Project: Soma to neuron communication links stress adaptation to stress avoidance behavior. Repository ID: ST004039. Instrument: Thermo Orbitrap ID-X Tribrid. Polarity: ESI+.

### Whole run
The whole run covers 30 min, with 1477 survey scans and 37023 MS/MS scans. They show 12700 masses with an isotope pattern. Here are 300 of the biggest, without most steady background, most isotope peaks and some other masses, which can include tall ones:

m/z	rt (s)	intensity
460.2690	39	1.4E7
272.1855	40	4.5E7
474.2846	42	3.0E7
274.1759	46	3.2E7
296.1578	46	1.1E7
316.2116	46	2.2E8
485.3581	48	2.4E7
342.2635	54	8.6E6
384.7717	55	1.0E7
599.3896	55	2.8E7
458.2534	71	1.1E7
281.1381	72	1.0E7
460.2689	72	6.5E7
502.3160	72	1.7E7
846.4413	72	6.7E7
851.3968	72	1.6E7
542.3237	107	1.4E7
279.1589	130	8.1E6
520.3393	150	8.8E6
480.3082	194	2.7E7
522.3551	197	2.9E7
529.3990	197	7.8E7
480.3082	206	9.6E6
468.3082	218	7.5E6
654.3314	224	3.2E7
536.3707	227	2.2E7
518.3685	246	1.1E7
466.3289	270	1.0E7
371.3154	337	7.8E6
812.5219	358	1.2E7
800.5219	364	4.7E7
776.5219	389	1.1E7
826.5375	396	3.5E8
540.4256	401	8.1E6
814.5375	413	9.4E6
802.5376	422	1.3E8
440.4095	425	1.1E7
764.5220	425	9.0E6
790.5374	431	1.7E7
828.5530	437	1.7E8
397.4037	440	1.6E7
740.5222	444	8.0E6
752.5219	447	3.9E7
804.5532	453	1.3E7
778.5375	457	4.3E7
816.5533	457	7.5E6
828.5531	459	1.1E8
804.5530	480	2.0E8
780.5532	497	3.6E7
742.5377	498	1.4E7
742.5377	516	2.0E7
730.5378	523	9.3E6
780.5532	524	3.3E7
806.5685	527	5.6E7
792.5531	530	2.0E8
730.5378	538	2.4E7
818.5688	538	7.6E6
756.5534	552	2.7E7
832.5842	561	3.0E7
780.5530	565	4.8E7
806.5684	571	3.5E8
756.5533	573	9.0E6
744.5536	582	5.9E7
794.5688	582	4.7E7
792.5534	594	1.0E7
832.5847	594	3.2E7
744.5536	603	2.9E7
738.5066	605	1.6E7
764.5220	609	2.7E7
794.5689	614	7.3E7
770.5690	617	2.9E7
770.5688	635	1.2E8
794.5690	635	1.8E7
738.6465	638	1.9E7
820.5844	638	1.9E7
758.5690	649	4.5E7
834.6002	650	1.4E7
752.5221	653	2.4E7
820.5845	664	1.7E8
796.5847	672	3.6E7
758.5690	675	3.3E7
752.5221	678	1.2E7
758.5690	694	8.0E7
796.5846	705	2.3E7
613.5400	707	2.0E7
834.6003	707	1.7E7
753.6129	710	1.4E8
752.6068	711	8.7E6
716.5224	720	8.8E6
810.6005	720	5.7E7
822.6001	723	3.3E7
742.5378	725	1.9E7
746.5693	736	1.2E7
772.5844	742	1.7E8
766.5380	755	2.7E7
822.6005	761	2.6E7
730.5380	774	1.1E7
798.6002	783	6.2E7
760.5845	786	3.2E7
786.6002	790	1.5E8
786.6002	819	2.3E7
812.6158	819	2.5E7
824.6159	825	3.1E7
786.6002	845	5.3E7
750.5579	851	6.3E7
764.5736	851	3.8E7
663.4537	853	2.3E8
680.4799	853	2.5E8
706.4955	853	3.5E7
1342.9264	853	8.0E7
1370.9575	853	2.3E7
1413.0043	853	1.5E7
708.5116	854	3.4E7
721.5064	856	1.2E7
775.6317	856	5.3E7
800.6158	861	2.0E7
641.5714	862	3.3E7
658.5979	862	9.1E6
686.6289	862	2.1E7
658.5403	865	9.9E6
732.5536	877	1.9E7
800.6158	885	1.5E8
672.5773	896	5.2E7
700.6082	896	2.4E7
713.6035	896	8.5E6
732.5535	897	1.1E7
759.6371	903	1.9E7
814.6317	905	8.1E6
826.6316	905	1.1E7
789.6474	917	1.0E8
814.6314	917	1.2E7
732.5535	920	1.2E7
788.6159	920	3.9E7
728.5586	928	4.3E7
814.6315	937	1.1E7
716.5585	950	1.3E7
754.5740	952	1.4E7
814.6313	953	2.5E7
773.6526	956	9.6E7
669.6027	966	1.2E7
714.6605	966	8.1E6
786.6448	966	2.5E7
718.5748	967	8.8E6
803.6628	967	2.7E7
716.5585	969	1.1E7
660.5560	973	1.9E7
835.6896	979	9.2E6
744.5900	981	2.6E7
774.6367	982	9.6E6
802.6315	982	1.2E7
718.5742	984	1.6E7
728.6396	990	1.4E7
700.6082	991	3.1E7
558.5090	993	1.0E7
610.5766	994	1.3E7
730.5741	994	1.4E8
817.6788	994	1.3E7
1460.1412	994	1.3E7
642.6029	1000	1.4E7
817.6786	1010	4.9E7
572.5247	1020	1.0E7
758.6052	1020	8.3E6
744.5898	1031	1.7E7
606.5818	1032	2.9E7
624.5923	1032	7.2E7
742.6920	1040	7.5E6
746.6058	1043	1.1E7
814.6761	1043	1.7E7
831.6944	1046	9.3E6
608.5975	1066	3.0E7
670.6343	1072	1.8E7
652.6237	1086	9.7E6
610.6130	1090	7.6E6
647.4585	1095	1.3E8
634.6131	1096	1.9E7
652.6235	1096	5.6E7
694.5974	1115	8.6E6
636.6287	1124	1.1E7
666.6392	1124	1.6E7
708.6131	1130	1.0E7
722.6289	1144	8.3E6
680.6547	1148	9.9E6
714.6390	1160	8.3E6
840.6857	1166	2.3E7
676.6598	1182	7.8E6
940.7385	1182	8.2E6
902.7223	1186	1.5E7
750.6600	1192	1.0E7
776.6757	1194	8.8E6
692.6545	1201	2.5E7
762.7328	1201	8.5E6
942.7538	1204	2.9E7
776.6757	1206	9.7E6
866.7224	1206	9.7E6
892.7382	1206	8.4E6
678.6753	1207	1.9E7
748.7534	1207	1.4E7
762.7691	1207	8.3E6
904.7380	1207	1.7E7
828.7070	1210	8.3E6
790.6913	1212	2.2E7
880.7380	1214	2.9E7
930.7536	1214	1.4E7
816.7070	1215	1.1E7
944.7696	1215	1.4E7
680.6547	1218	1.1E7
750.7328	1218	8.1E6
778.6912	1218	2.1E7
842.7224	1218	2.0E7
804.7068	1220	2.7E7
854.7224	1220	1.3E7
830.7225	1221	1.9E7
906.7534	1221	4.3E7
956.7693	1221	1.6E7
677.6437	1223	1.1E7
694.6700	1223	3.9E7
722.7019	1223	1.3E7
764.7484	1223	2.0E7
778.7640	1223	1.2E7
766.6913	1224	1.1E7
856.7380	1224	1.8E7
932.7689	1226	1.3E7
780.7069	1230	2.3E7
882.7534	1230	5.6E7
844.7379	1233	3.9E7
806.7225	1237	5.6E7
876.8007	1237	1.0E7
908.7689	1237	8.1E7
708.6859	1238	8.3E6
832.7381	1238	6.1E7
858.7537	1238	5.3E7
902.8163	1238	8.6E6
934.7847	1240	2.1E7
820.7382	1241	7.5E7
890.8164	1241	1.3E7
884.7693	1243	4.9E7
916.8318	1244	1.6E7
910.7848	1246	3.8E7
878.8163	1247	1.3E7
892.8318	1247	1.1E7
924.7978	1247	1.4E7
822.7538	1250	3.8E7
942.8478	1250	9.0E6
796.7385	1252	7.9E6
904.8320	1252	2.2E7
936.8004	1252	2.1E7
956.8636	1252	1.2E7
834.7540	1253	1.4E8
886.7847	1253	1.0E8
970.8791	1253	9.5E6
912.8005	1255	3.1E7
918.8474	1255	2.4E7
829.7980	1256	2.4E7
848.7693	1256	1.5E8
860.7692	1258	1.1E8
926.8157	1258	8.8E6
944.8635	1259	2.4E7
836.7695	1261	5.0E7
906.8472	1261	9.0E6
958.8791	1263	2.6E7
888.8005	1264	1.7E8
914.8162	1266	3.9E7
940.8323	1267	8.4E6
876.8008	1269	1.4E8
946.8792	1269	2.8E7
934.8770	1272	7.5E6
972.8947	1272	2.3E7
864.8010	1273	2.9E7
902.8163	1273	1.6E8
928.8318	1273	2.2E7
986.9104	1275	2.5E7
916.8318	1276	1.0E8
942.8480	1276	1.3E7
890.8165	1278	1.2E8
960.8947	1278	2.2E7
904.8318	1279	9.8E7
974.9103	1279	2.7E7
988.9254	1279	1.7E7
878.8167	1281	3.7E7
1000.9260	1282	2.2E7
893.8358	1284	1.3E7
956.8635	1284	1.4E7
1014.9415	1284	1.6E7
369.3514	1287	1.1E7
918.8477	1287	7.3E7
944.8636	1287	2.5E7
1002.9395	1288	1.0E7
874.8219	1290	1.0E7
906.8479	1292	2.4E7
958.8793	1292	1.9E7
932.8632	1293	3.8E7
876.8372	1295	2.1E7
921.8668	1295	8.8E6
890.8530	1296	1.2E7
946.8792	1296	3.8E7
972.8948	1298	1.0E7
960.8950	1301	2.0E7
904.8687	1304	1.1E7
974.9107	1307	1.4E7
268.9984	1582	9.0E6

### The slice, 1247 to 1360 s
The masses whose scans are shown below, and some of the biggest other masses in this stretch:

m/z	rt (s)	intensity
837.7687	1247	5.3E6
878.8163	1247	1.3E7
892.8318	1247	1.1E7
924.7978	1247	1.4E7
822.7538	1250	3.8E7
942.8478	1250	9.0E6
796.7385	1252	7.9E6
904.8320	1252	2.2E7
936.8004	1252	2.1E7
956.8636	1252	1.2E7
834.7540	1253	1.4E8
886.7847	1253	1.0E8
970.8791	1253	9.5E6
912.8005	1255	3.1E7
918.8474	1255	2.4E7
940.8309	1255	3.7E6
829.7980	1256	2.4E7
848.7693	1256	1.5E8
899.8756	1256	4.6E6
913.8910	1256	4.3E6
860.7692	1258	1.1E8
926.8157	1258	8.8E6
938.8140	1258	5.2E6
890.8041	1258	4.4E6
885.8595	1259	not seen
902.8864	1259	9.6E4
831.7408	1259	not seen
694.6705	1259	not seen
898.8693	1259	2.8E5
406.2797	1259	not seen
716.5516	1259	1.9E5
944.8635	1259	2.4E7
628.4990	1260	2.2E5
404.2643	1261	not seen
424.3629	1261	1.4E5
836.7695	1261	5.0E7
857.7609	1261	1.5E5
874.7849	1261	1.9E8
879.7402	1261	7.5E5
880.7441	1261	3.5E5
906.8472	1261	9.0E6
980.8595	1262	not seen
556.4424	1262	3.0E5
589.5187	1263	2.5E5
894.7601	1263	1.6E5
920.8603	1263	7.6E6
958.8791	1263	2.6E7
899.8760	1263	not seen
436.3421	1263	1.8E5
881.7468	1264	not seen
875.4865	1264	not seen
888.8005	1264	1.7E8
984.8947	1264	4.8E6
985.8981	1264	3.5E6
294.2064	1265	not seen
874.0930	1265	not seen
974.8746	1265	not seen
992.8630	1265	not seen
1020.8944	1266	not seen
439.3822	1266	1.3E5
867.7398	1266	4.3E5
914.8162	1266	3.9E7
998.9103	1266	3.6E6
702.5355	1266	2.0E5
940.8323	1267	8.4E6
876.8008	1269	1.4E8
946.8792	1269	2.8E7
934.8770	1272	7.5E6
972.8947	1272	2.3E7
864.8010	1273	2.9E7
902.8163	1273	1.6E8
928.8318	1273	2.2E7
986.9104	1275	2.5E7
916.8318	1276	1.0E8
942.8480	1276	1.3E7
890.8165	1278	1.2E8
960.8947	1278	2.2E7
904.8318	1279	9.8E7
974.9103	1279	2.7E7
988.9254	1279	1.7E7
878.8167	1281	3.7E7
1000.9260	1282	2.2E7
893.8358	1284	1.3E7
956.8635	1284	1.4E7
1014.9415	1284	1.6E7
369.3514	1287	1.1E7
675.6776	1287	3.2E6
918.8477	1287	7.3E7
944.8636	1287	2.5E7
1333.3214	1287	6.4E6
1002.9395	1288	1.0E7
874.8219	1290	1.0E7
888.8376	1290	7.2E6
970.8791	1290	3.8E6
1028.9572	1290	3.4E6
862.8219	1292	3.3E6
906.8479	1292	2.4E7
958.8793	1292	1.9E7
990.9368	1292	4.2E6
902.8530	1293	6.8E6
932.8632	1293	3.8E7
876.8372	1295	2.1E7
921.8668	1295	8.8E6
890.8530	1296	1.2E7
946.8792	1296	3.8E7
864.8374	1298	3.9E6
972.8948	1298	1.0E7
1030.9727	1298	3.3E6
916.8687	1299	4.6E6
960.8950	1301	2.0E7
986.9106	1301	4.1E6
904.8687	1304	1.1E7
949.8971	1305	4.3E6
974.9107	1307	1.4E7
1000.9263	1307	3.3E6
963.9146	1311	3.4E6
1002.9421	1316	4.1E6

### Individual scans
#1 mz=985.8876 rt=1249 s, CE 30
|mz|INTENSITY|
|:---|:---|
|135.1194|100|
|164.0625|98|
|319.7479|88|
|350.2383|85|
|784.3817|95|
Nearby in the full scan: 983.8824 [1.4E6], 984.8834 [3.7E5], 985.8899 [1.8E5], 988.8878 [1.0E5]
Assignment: Best ion formula, uncertain: C62H117N2O6+. This ion alone may not settle the call. Much of the strong signal is not assigned to this ion.

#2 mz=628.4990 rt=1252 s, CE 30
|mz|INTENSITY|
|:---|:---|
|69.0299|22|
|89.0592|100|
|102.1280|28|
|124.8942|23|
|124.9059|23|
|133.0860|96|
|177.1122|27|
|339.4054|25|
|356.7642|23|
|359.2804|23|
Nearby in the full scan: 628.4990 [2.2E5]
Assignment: Best ion formula, uncertain: C32H70NO10+.
Peak formulas, by exact mass: 177.1122 = C8H17O4+; 133.0860 = C6H13O3+; 89.0592 = C4H9O2+

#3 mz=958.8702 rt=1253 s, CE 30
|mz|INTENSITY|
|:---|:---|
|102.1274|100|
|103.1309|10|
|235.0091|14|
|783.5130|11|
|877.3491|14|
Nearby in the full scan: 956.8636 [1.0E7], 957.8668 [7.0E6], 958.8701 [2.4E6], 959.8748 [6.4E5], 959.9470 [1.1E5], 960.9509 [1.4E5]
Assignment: Best ion formula, uncertain: C61H114NO6+. The selected precursor is its M+2 isotope peak.

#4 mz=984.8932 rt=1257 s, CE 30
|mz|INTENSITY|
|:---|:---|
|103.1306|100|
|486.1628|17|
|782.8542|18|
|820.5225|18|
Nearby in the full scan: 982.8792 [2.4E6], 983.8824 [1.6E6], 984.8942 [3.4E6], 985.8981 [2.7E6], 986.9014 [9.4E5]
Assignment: Best ion formula, uncertain: C63H118NO6+. This scan alone may not settle the call. Much of the strong signal is not assigned to this ion.

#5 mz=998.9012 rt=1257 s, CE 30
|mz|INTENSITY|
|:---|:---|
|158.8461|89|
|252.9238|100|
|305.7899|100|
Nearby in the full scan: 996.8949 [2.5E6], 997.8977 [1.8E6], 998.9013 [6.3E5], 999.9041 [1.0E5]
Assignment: Best ion formula, uncertain: C64H118NO6+. The selected precursor is its M+2 isotope peak.

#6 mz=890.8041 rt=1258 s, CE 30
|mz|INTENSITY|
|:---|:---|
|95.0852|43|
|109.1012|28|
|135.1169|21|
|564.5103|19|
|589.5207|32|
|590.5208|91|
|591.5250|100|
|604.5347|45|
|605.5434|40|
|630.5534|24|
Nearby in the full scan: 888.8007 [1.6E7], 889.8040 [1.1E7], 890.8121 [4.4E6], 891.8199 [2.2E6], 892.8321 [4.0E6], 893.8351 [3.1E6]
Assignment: Fragments with one fitting formula: 135.1169 C10H15+, 109.1012 C8H13+, 95.0852 C7H11+. No confident formula. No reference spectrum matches.

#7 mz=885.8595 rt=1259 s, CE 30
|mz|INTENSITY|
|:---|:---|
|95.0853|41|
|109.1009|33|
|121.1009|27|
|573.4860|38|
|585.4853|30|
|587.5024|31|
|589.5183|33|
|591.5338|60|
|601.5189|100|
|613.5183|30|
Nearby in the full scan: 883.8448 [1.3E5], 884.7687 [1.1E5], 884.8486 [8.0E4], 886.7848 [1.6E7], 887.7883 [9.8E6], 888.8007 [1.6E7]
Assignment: Fragments with one fitting formula: 121.1009 C9H13+, 109.1009 C8H13+, 95.0853 C7H11+. No confident formula. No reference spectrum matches.

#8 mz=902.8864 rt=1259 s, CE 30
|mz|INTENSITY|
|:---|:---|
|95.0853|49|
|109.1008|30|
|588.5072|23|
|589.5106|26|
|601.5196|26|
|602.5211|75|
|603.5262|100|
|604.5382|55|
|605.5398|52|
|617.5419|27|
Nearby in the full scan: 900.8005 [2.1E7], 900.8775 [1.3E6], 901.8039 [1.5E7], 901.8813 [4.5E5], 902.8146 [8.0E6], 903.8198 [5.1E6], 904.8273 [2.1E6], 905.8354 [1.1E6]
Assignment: Fragments with one fitting formula: 109.1008 C8H13+, 95.0853 C7H11+. No confident formula. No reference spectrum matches. The spectrum may be mixed.

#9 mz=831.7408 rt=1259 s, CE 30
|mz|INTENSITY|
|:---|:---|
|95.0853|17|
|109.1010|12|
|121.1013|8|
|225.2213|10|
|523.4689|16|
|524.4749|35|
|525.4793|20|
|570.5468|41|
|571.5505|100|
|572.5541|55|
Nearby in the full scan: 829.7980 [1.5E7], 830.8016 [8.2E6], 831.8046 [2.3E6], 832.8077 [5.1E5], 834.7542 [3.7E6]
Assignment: Fragments with one fitting formula: 121.1013 C9H13+, 109.1010 C8H13+, 95.0853 C7H11+. No confident formula. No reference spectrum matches.

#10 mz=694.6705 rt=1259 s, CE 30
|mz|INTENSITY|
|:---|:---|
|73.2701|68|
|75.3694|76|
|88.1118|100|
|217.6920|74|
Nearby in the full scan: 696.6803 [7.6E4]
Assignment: Ion formula C44H88NO4+; adduct and structure open. This scan alone may not settle the call. Much of the strong signal is not assigned to this ion.

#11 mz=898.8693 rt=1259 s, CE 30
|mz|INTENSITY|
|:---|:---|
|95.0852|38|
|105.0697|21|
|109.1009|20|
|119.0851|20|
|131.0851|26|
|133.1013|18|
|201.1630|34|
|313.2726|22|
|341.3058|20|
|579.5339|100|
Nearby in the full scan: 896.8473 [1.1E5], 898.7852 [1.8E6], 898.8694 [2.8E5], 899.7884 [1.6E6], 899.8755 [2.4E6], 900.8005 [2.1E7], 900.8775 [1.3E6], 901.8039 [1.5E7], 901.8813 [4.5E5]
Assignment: Fragments with one fitting formula: 133.1013 C10H13+, 131.0851 C10H11+, 119.0851 C9H11+, 109.1009 C8H13+, 105.0697 C8H9+, 95.0852 C7H11+. No confident formula. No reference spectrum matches. The spectrum may be mixed.

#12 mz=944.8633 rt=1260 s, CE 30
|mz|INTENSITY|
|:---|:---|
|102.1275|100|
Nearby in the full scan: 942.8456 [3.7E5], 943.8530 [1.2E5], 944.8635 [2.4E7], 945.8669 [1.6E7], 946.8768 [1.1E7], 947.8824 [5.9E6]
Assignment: Best ion formula, uncertain: C60H114NO6+.

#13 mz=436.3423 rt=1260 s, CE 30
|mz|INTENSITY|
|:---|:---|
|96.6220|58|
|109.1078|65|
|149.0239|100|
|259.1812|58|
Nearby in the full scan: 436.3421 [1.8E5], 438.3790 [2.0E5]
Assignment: Ion formula C26H46NO4+; adduct and structure open. This scan alone may not settle the call. Much of the strong signal is not assigned to this ion.

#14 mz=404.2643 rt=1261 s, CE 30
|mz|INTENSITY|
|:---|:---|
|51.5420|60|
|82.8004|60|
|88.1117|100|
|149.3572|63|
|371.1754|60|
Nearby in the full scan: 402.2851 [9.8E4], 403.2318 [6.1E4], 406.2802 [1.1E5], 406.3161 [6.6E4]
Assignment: Best ion formula, uncertain: C20H38NO7+. This scan alone may not settle the call. Much of the strong signal is not assigned to this ion.

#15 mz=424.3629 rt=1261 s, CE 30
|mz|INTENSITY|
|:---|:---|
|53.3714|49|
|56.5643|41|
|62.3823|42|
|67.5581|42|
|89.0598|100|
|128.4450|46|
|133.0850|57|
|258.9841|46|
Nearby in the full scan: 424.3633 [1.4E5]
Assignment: Likely Laureth-5, CCCCCCCCCCCCOCCOCCOCCOCCOCCO or a close isomer (C22H46O6, [M+NH4]+). Much of the strong signal is not assigned to this ion.

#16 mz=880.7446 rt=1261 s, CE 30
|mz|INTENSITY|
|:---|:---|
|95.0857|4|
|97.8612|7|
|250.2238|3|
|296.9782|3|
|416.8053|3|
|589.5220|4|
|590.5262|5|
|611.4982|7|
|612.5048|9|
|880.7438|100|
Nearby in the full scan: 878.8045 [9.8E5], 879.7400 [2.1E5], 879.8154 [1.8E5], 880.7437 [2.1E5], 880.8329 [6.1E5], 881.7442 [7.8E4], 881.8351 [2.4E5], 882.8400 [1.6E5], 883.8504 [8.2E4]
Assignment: Best ion formula, uncertain: C55H100NaO6+. The selected precursor is its M+1 isotope peak. The spectrum may be mixed.

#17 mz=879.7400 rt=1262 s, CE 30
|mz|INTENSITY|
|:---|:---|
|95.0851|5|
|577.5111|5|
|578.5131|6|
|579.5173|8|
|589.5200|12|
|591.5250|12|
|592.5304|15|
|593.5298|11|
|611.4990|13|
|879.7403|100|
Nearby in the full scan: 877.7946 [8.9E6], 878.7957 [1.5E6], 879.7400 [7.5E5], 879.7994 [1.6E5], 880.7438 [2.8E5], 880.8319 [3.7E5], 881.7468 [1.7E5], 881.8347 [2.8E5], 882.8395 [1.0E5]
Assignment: Best ion formula, uncertain: C55H100NaO6+.

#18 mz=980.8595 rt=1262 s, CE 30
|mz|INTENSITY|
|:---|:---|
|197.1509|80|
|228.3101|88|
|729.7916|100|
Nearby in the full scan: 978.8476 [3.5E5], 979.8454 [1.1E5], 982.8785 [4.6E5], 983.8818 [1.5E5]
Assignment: Best ion formula, uncertain: C61H115NNaO6+. This ion alone may not settle the call.

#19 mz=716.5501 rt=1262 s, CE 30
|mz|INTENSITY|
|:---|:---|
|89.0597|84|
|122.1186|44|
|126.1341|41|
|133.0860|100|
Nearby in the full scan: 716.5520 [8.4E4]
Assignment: C36H78NO12+; most likely C36H74O12 as [M+NH4]+. No structure assigned. Class: Organooxygen compounds. This scan alone may not settle the call.
Structure candidates for C36H74O12 [M+NH4]+, most likely first: CCCCCCCCCCCCCCOCCOCCOCCOCCOCCOCCOCCOCCOCCOCCOCCO: 42%; something else: 58%
Peak formulas, by exact mass: 133.0860 = C6H13O3+; 89.0597 = C4H9O2+

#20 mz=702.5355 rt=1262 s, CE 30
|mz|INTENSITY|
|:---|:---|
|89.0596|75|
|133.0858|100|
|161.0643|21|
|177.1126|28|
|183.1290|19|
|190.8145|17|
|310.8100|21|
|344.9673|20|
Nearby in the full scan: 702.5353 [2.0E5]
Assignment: C35H76NO12+; most likely C35H72O12 as [M+NH4]+. No structure assigned. Class: Organooxygen compounds.
Structure candidates for C35H72O12 [M+NH4]+, most likely first: CCCCCCCCCCCCCOCCOCCOCCOCCOCCOCCOCCOCCOCCOCCOCCO: 49%; CC(C)CCCCCCCCCCOCCOCCOCCOCCOCCOCCOCCOCCOCCOCCOCCO: 3%; something else: 48%
Peak formulas, by exact mass: 177.1126 = C8H17O4+; 133.0858 = C6H13O3+; 89.0596 = C4H9O2+

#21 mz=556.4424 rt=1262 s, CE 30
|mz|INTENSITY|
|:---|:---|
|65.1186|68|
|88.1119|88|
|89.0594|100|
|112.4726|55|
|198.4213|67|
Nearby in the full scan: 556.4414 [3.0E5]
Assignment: Ion formula C28H62NO9+; adduct and structure open. This scan alone may not settle the call. Much of the strong signal is not assigned to this ion.

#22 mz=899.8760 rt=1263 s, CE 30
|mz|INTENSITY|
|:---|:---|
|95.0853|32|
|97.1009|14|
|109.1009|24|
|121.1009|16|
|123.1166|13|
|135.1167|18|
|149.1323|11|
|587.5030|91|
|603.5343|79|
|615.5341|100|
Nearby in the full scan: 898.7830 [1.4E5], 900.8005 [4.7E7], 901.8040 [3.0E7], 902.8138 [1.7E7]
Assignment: Fragments with one fitting formula: 149.1323 C11H17+, 135.1167 C10H15+, 123.1166 C9H15+, 121.1009 C9H13+, 109.1009 C8H13+, 97.1009 C7H13+, 95.0853 C7H11+. No confident formula. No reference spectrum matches.

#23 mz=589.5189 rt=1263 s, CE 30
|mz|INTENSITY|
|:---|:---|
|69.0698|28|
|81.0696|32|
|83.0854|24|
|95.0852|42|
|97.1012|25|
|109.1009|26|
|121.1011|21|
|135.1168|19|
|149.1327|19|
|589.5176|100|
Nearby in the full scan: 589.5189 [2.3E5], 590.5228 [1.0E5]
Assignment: C38H69O4+; most likely C38H70O5 as [M+H-H2O]+. No structure assigned. Class: Glycerolipids.
Peak formulas, by exact mass: 589.5176 = C38H69O4+ precursor; 149.1327 = C11H17+; 135.1168 = C10H15+; 121.1011 = C9H13+; 109.1009 = C8H13+; 97.1012 = C7H13+; 95.0852 = C7H11+; 83.0854 = C6H11+; 81.0696 = C6H9+; 69.0698 = C5H9+

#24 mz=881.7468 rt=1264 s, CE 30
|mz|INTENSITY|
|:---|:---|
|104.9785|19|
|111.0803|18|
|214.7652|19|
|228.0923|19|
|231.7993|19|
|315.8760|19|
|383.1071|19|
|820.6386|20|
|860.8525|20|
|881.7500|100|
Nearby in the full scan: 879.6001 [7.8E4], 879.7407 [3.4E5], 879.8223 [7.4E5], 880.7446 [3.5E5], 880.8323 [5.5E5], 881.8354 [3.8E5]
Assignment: Best ion formula, uncertain: C55H100NaO6+. The selected precursor is its M+2 isotope peak.

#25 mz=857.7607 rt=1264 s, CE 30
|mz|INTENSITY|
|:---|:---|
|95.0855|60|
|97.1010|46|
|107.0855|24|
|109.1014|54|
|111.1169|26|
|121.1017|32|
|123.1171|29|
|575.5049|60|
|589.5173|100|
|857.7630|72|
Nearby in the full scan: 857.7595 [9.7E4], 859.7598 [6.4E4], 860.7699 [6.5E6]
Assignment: Comes out with scan 17, and together they fit one molecule, C55H100O6, as [M+Na]+ there and [M+H]+ here. Going by this scan only: Fragments with one fitting formula: 111.1169 C8H15+, 109.1014 C8H13+, 107.0855 C8H11+, 97.1010 C7H13+, 95.0855 C7H11+. No confident formula. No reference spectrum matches.

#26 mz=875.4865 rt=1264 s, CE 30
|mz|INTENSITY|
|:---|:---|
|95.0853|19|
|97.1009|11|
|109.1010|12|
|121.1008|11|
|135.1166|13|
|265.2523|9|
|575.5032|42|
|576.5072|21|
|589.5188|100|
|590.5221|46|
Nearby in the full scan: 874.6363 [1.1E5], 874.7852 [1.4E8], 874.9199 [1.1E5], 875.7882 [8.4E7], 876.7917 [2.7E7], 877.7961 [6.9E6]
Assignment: Fragments with one fitting formula: 135.1166 C10H15+, 121.1008 C9H13+, 109.1010 C8H13+, 97.1009 C7H13+, 95.0853 C7H11+. No confident formula. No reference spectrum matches.

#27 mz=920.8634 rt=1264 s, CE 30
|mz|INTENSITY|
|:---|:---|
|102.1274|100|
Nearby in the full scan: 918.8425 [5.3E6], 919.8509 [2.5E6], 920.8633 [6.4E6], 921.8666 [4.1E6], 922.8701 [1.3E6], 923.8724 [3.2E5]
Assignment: Ion formula C58H114NO6+; adduct and structure open. This scan alone may not settle the call.

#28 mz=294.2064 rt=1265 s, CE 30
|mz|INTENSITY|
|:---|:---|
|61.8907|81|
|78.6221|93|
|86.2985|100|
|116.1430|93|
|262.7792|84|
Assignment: Best ion formula, uncertain: C17H28NO3+. Much of the strong signal is not assigned to this ion.

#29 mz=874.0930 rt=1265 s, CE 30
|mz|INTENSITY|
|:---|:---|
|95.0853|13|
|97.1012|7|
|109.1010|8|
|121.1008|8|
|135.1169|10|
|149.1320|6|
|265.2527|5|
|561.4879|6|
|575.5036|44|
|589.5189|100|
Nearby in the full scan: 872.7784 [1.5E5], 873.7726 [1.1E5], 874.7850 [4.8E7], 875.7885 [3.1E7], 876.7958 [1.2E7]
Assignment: Fragments with one fitting formula: 149.1320 C11H17+, 135.1169 C10H15+, 121.1008 C9H13+, 109.1010 C8H13+, 97.1012 C7H13+, 95.0853 C7H11+. No confident formula. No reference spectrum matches.

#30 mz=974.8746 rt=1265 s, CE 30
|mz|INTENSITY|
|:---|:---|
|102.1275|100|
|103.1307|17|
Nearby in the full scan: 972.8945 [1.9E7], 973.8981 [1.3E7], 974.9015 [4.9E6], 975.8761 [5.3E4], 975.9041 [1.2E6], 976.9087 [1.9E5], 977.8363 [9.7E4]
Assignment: Best ion formula, uncertain: C61H116NO7+. This ion alone may not settle the call.
Peak formulas, by exact mass: 102.1275 = C6H16N+

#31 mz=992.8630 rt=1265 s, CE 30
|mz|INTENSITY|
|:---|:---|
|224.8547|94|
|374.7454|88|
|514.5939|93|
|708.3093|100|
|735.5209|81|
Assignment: Best ion formula, uncertain: C64H114NO6+. Much of the strong signal is not assigned to this ion.

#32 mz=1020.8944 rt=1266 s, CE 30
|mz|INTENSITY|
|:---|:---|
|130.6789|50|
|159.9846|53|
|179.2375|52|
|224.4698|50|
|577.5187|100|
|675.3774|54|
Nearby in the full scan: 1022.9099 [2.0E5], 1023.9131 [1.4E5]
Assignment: Best ion formula, uncertain: C66H118NO6+. This scan alone may not settle the call. Much of the strong signal is not assigned to this ion.

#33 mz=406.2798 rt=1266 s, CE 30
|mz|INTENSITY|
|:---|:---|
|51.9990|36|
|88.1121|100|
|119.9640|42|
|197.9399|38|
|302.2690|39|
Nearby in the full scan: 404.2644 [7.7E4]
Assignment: Best ion formula, uncertain: C20H40NO7+. This scan alone may not settle the call.
Peak formulas, by exact mass: 302.2690 = C17H36NO3+ (loss of C3H4O4); 88.1121 = C5H14N+

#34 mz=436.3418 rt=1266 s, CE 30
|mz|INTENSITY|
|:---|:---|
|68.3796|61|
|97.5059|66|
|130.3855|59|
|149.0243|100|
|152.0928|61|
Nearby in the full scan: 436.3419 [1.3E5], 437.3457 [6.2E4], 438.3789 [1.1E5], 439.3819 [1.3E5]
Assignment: Ion formula C26H46NO4+; adduct and structure open. This scan alone may not settle the call. Much of the strong signal is not assigned to this ion.

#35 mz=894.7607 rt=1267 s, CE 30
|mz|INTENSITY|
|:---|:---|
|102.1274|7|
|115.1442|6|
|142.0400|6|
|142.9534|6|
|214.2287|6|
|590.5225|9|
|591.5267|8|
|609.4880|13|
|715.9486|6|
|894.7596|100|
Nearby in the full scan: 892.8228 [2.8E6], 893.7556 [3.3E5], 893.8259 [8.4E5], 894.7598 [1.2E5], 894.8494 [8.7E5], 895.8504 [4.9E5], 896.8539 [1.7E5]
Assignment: Best ion formula, uncertain: C56H102NaO6+. The selected precursor is its M+1 isotope peak. The spectrum may be mixed.

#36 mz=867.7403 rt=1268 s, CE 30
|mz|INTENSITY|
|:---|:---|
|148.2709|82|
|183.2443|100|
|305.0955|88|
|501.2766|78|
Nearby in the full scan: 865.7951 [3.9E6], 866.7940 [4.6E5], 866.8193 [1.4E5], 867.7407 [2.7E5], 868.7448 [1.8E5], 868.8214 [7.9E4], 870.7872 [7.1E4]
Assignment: Best ion formula, uncertain: C54H100NaO6+. This scan alone may not settle the call. Much of the strong signal is not assigned to this ion.

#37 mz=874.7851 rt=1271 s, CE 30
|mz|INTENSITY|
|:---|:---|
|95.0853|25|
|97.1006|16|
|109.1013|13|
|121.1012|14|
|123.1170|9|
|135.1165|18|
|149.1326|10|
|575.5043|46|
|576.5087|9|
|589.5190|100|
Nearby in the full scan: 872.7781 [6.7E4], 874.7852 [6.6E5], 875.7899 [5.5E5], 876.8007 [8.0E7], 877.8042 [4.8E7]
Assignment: Elutes with scan 17, and the two masses fit one molecule, C55H100O6, as [M+Na]+ there and [M+NH4]+ here. Lipid: TG 52:3 (C55H100O6, [M+NH4]+). Sum composition; the individual chains are not resolved.
Peak formulas, by exact mass: 589.5190 = C38H69O4+; 149.1326 = C11H17+; 135.1165 = C10H15+; 123.1170 = C9H15+; 121.1012 = C9H13+; 109.1013 = C8H13+; 97.1006 = C7H13+; 95.0853 = C7H11+

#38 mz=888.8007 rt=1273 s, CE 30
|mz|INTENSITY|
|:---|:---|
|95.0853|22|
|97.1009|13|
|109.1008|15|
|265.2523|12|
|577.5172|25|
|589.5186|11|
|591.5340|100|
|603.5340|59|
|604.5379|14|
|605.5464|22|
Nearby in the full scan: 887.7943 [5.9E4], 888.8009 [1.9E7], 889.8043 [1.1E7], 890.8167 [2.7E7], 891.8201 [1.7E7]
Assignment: Lipid: TG 53:3 (C56H102O6, [M+NH4]+).
Peak formulas, by exact mass: 603.5340 = C39H71O4+; 591.5340 = C38H71O4+; 589.5186 = C38H69O4+; 577.5172 = C37H69O4+; 265.2523 = C18H33O+; 109.1008 = C8H13+; 97.1009 = C7H13+; 95.0853 = C7H11+

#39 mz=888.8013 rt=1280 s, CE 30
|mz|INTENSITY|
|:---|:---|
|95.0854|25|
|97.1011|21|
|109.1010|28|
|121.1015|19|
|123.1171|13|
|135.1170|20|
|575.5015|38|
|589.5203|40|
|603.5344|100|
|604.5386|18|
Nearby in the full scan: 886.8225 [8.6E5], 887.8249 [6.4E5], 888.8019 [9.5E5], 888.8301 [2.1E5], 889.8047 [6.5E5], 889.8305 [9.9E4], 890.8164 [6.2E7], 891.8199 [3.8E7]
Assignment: Level 3: TG 53:3 | C56H102O6 | [M+NH4]+.
Peak formulas, by exact mass: 603.5344 = C39H71O4+; 575.5015 = C37H67O4+; 135.1170 = C10H15+; 123.1171 = C9H15+; 121.1015 = C9H13+; 109.1010 = C8H13+; 97.1011 = C7H13+; 95.0854 = C7H11+

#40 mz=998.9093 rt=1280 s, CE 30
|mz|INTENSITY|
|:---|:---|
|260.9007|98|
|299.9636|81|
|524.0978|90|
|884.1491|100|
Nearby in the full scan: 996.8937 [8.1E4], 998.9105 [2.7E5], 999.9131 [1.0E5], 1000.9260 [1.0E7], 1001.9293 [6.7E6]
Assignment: Best ion formula, uncertain: C64H120NO6+. This scan alone may not settle the call. Much of the strong signal is not assigned to this ion.

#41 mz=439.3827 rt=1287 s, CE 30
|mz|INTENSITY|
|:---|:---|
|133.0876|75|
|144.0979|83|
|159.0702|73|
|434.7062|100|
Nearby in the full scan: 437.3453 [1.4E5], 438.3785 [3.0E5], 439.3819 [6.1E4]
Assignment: Best ion formula, uncertain: C23H52NO6+. The selected precursor is its M+1 isotope peak.

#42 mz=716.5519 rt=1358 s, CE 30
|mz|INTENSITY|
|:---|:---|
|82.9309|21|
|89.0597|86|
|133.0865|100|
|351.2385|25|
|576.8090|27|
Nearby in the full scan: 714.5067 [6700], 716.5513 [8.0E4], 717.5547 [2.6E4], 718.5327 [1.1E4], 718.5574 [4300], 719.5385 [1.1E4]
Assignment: C36H78NO12+; most likely C36H74O12 as [M+NH4]+. No structure assigned. Class: Organooxygen compounds. This scan alone may not settle the call.
Structure candidates for C36H74O12 [M+NH4]+, most likely first: CCCCCCCCCCCCCCOCCOCCOCCOCCOCCOCCOCCOCCOCCOCCOCCO: 37%; something else: 63%
Peak formulas, by exact mass: 133.0865 = C6H13O3+; 89.0597 = C4H9O2+

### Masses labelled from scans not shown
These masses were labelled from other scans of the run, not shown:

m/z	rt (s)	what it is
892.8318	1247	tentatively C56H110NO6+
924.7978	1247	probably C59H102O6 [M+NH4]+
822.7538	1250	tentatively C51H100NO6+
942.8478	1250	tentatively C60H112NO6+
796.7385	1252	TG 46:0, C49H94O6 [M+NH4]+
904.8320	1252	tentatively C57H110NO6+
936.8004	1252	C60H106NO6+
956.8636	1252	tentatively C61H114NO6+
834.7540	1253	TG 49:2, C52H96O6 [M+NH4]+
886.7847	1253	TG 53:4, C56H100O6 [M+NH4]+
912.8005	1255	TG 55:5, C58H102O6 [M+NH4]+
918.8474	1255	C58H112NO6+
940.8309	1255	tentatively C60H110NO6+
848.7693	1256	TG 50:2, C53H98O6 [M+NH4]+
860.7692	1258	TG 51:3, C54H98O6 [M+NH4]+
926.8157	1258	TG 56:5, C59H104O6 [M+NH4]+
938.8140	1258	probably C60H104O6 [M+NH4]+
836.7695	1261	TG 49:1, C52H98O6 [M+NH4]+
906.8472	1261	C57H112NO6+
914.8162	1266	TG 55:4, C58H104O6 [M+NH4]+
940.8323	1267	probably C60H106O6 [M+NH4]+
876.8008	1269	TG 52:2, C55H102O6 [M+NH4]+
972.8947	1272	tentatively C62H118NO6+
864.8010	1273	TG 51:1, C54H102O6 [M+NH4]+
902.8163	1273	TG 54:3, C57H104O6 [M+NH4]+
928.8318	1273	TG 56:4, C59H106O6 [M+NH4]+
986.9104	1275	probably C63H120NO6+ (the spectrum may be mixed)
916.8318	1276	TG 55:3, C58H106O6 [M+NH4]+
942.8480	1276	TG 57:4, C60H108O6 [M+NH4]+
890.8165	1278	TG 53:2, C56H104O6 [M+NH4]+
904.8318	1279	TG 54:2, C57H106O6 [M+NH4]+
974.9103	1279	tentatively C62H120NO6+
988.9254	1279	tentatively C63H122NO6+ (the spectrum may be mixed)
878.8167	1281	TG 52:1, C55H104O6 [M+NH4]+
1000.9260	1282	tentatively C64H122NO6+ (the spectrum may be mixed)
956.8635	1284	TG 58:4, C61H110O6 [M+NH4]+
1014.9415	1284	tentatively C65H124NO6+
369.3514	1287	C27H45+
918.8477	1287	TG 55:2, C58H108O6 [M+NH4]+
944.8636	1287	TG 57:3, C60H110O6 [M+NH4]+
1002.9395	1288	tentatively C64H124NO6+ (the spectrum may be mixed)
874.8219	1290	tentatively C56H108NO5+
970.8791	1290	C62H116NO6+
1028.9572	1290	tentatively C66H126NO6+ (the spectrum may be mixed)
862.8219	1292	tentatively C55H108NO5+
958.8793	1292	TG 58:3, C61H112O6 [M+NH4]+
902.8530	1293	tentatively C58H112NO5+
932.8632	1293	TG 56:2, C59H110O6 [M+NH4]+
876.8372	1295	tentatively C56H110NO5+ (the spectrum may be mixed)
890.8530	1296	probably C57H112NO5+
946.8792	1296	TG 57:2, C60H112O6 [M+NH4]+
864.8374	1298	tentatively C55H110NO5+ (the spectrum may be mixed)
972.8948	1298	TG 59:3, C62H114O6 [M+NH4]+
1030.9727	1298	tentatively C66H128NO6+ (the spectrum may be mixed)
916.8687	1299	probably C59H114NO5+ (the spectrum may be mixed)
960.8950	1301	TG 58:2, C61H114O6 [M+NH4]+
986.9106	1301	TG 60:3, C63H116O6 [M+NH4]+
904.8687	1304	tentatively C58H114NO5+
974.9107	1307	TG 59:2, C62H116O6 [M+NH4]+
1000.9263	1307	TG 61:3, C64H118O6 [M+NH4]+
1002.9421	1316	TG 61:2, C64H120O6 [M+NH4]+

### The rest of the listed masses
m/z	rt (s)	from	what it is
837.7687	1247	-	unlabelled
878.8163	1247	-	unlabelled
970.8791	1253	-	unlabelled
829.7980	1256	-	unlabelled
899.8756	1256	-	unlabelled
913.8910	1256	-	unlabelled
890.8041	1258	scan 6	unlabelled
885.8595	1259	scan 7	unlabelled
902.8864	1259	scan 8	unlabelled
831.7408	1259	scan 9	unlabelled
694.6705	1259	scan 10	probably C44H88NO4+ (the spectrum may be mixed) (not in the survey scan, so doubtful)
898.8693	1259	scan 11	unlabelled
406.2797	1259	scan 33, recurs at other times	tentatively C20H40NO7+ (not in the survey scan, so doubtful) (perhaps background, or a peak's tail)
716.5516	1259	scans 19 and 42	probably C36H74O12 [M+NH4]+
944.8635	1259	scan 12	tentatively C60H114NO6+
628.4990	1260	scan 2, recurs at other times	tentatively C32H70NO10+ (perhaps background, or a peak's tail)
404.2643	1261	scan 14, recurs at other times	tentatively C20H38NO7+ (the spectrum may be mixed) (not in the survey scan, so doubtful) (perhaps background, or a peak's tail)
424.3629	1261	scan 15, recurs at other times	likely Laureth-5 or an isomer, C22H46O6 [M+NH4]+ (the spectrum may be mixed), usually a lab contaminant (perhaps background, or a peak's tail)
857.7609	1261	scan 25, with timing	probably [M+H]+ of the molecule that gives 874.7849 (TG 52:3)
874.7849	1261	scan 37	TG 52:3, C55H100O6 [M+NH4]+
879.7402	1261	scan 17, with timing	probably [M+Na]+ of the molecule that gives 874.7849 (TG 52:3)
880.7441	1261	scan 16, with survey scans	probably an isotope peak of 879.7402
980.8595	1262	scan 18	tentatively C61H115NNaO6+ (not in the survey scan, so doubtful)
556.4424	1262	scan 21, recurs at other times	probably C28H62NO9+ (the spectrum may be mixed) (perhaps background, or a peak's tail)
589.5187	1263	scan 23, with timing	C38H69O4+, probably an in-source fragment of the molecule that gives 874.7849 (TG 52:3)
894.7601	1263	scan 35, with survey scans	probably an isotope peak of 893.7557
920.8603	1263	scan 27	probably C58H114NO6+
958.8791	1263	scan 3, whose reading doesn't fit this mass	unlabelled
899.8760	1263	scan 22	unlabelled
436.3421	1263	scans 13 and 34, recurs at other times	probably C26H46NO4+ (the spectrum may be mixed) (perhaps background, or a peak's tail)
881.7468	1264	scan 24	perhaps an isotope peak of C55H100NaO6+ (not in the survey scan, so doubtful)
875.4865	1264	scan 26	unlabelled
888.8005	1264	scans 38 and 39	TG 53:3, C56H102O6 [M+NH4]+
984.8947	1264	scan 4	tentatively C63H118NO6+ (the spectrum may be mixed)
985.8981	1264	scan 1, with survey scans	probably an isotope peak of 984.8947, and not the ion that its scan alone suggests
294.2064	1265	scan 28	tentatively C17H28NO3+ (the spectrum may be mixed) (not in the survey scan, so doubtful)
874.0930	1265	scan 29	unlabelled
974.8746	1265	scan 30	tentatively C61H116NO7+ (not in the survey scan, so doubtful)
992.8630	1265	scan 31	tentatively C64H114NO6+ (the spectrum may be mixed) (not in the survey scan, so doubtful)
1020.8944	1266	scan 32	tentatively C66H118NO6+ (the spectrum may be mixed) (not in the survey scan, so doubtful)
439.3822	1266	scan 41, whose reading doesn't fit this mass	unlabelled
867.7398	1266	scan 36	tentatively C54H100NaO6+ (the spectrum may be mixed)
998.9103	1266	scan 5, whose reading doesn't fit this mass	unlabelled
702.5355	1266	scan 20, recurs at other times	probably C35H72O12 [M+NH4]+ (perhaps background, or a peak's tail)
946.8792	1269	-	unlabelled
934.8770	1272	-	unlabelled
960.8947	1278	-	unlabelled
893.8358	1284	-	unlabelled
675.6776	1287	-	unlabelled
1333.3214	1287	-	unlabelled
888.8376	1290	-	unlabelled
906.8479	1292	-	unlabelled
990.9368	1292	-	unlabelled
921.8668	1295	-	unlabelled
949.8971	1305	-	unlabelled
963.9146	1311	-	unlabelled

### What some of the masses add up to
- At 1261 s, 4 masses probably come from one molecule, TG 52:3 (C55H100O6): 874.7849 [M+NH4]+, 857.7609 [M+H]+, 879.7402 [M+Na]+ and 589.5187 fragment.